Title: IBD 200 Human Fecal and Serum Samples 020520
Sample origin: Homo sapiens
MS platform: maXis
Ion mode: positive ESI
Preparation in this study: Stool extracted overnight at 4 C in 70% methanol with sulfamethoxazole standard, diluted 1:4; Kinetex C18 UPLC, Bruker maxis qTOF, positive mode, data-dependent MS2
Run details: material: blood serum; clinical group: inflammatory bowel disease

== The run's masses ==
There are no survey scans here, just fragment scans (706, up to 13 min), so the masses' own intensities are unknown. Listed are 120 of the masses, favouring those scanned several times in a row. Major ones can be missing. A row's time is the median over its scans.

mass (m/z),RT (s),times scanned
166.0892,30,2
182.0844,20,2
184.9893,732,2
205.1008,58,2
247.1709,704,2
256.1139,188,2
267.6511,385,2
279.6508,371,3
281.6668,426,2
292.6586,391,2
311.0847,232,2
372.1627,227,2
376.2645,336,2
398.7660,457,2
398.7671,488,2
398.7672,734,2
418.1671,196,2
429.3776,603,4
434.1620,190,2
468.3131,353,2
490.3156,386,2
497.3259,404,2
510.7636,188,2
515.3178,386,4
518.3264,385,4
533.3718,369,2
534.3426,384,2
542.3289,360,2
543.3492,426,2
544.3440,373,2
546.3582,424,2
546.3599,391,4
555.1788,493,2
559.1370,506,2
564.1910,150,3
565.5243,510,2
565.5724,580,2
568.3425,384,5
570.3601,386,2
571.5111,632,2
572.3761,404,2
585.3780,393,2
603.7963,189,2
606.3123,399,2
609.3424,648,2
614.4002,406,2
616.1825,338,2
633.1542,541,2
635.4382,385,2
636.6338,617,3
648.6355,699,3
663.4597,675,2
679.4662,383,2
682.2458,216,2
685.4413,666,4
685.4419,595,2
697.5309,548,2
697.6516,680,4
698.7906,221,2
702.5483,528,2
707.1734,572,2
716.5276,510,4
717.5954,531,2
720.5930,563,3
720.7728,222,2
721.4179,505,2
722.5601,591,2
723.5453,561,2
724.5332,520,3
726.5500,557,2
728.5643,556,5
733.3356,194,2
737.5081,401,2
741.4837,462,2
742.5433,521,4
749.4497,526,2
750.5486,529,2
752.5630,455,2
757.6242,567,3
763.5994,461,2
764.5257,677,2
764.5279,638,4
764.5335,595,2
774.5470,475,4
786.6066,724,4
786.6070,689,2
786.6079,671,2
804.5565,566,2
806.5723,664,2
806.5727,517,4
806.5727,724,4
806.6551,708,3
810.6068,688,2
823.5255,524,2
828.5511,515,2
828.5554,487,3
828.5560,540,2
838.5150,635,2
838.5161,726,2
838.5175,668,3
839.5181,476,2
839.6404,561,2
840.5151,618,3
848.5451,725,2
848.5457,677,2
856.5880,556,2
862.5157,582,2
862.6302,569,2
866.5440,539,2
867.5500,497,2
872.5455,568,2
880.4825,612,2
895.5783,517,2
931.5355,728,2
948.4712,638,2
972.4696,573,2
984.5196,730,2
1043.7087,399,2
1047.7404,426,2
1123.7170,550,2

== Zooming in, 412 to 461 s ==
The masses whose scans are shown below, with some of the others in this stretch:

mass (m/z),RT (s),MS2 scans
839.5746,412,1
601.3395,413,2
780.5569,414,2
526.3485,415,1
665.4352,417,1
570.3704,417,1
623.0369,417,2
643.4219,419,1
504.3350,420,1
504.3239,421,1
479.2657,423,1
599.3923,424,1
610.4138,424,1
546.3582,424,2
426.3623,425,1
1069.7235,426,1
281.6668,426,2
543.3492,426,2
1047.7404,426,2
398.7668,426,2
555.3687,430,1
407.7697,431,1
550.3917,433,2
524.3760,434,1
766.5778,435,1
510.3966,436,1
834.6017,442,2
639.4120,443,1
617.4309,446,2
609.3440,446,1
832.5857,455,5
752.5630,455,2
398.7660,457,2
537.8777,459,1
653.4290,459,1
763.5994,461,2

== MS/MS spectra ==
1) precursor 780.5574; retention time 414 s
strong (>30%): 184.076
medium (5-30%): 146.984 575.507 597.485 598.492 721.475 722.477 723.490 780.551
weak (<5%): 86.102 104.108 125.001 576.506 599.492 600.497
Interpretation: Tentative composition C42H80NNaO8P+. Likely class: Glycerophospholipids.
Assigned peaks:
  780.551 = precursor
  723.490 = C39H73NaO8P+
  721.475 = C39H71NaO8P+
  598.492 = C33H70NNaO4P+
  184.076 = C12H10NO+
  146.984 = C4H4O4P+

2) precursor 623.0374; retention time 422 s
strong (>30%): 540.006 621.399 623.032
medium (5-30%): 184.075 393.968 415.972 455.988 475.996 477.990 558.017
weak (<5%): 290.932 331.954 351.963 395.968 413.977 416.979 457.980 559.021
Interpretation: Reads as inorganic or metal-containing ion. A better scan would help confirm this.

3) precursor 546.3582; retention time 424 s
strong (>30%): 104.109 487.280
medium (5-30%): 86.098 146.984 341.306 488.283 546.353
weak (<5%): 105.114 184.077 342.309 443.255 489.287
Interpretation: [M+Na]+ of LPC 18:0, C26H54NO7P; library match, given at the level the spectrum supports.
Assigned peaks:
  546.353 = precursor
  487.280 = C23H45NaO7P+
  341.306 = C21H41O3+
  146.984 = C4H4O4P+

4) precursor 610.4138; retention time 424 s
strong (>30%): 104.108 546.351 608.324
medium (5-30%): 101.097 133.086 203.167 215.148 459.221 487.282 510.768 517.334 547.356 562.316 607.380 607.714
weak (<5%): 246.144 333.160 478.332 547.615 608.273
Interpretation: Small ions: 133.086 C6H13O3+, 101.097 C6H13O+. No formula scored well. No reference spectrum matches.

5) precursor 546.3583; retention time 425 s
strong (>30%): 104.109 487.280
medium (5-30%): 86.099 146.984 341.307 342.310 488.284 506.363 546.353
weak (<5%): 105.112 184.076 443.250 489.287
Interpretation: [M+Na]+ of LPC 18:0, C26H54NO7P; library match, given at the level the spectrum supports. Branching and the place of the chain on the backbone are not determined. Compound class: lysophosphatidylcholine.
Assigned peaks:
  487.280 = C23H45NaO7P+
  146.984 = C4H4O4P+

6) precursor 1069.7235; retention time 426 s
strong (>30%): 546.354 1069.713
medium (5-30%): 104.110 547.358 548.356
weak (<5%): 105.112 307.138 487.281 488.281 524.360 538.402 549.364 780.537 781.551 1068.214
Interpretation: Elutes with scan 3, and together they fit one molecule, C26H54NO7P, as [M+Na]+ there and [2M+Na]+ here. So this ion is probably C52H108N2NaO14P2+.

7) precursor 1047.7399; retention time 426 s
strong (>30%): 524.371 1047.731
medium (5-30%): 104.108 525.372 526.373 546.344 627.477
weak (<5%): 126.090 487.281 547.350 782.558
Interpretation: The ion is C52H109N2O14P2+. Some main peaks are unassigned, so the spectrum may be mixed.

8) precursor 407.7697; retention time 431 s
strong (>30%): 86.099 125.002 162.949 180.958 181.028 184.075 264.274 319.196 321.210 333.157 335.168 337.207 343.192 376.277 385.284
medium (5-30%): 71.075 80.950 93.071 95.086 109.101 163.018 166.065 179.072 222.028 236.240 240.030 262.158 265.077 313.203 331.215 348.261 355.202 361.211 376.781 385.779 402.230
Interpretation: Small ions: 109.101 C8H13+, 95.086 C7H11+. No formula scored well. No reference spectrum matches.

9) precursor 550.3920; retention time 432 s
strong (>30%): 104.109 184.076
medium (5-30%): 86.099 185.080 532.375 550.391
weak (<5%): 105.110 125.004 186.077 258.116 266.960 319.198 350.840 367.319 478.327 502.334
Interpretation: Tentatively the lipid LPC 20:1 (C28H56NO7P, [M+H]+).
Assigned peaks:
  550.391 = precursor
  532.375 = C28H55NO6P+
  184.076 = C12H10NO+

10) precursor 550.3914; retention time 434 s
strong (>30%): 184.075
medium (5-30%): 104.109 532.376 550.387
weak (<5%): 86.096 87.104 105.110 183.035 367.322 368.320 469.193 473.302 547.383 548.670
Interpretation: Tentatively the lipid LPC 20:1 (C28H56NO7P, [M+H]+).
Assigned peaks:
  550.387 = precursor
  532.376 = C28H55NO6P+
  473.302 = C25H46O6P+
  184.075 = C12H10NO+

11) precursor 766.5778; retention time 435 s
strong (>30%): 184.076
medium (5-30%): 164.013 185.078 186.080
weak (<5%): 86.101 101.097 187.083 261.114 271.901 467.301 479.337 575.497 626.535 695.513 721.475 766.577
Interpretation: Tentative composition C44H81NO7P+. Likely class: Glycerophospholipids.
Assigned peaks:
  766.577 = precursor
  184.076 = C12H10NO+

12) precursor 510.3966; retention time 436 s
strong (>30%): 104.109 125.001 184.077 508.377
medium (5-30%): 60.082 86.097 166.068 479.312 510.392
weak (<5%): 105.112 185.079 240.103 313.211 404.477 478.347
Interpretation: The ion is C26H57NO6P+. A better scan would help confirm this.

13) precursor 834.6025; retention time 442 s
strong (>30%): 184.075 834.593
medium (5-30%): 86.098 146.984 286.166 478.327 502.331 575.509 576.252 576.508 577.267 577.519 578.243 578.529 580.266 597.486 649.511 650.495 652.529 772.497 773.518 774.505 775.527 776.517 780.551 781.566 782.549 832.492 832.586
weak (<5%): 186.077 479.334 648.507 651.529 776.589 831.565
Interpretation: Probably PC 40:6, C48H84NO8P, as [M+H]+. A better scan would help confirm this.
Assigned peaks:
  834.593 = precursor
  782.549 = C47H77NO6P+
  780.551 = C44H79NO8P+
  775.527 = C45H76O8P+
  577.519 = C37H69O4+
  576.508 = C33H71NO4P+
  502.331 = C26H49NO6P+
  478.327 = C24H49NO6P+
  286.166 = C14H24NO5+
  184.075 = C12H10NO+
  146.984 = C4H4O4P+

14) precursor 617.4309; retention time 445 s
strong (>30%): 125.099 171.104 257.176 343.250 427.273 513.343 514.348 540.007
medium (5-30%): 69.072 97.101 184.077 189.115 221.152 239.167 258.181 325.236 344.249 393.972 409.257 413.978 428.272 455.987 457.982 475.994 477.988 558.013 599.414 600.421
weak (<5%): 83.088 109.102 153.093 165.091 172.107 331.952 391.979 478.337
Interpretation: Precursor loses H2O to 599.414. Small ions: 97.101 C7H13+. No formula scored well. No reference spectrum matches.

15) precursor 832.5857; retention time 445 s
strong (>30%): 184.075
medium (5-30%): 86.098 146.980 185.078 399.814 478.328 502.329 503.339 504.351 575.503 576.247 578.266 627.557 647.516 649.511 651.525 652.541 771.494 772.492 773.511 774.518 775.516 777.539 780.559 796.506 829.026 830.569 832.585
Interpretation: Tentative composition C46H84NNaO8P+. A better scan would help confirm this.
Assigned peaks:
  832.585 = precursor
  773.511 = C43H75NaO8P+
  184.075 = C12H10NO+

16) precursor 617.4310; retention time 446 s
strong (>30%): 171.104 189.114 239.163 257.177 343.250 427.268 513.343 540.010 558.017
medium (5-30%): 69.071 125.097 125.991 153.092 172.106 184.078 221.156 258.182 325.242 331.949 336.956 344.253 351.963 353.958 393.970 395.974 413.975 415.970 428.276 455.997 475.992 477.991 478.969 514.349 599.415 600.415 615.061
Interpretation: Precursor loses H2O to 599.415. Small ions: 153.092 C9H13O2+. No formula scored well. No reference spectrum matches.

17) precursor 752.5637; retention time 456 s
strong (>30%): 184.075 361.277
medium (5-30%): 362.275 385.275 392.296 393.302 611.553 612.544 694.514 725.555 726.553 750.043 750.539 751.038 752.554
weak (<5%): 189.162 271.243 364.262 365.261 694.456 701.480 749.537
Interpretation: Tentative composition C43H79NO7P+. Likely class: Glycerophospholipids.
Assigned peaks:
  752.554 = precursor
  726.553 = C42H79O7P+•
  694.514 = C40H73NO6P+
  612.544 = C37H75NO3P+
  611.553 = C38H76O3P+
  392.296 = C27H38NO+
  361.277 = C26H35N+•
  184.075 = C12H10NO+

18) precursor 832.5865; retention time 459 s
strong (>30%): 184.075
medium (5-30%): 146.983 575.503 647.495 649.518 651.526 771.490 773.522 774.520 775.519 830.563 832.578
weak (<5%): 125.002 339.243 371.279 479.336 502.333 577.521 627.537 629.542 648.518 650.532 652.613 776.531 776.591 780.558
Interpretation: Tentative composition C46H84NNaO8P+. Likely class: Glycerophospholipids. A better scan would help confirm this.
Assigned peaks:
  832.578 = precursor
  184.075 = C12H10NO+
  146.983 = C4H4O4P+

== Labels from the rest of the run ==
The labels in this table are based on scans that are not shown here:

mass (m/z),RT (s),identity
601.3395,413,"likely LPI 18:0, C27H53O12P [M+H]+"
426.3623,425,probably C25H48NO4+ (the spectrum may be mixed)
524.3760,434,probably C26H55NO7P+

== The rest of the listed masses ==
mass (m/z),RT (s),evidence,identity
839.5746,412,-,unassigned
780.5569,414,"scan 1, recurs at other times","tentatively C42H80NNaO8P+ (perhaps background, or a peak's tail)"
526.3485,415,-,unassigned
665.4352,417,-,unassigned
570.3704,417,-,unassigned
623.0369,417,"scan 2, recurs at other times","probably an inorganic or metal-containing ion (perhaps background, or a peak's tail)"
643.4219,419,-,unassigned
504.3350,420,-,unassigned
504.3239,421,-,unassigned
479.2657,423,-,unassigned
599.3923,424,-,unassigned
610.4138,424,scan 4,unassigned
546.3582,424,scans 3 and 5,"putatively LPC 18:0, C26H54NO7P [M+Na]+"
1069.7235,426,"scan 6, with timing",probably [2M+Na]+ of the molecule that gives 546.3582 (putatively LPC 18:0)
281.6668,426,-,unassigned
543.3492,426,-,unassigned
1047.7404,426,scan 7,probably C52H109N2O14P2+ (the spectrum may be mixed)
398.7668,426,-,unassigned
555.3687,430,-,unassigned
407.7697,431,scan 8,unassigned
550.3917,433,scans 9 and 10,"tentatively LPC 20:1, C28H56NO7P [M+H]+"
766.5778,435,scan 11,tentatively C44H81NO7P+
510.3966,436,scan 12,probably C26H57NO6P+
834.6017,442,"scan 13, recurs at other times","likely PC 40:6, C48H84NO8P [M+H]+ (perhaps background, or a peak's tail)"
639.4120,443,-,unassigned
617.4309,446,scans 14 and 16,unassigned
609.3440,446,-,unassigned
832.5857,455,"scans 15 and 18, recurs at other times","tentatively C46H84NNaO8P+ (perhaps background, or a peak's tail)"
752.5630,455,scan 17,tentatively C43H79NO7P+
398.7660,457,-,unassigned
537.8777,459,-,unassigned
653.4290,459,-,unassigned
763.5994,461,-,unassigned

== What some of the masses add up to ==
- At 424 s, 2 masses probably come from one molecule, putatively LPC 18:0 (C26H54NO7P): 546.3582 [M+Na]+ and 1069.7235 [2M+Na]+.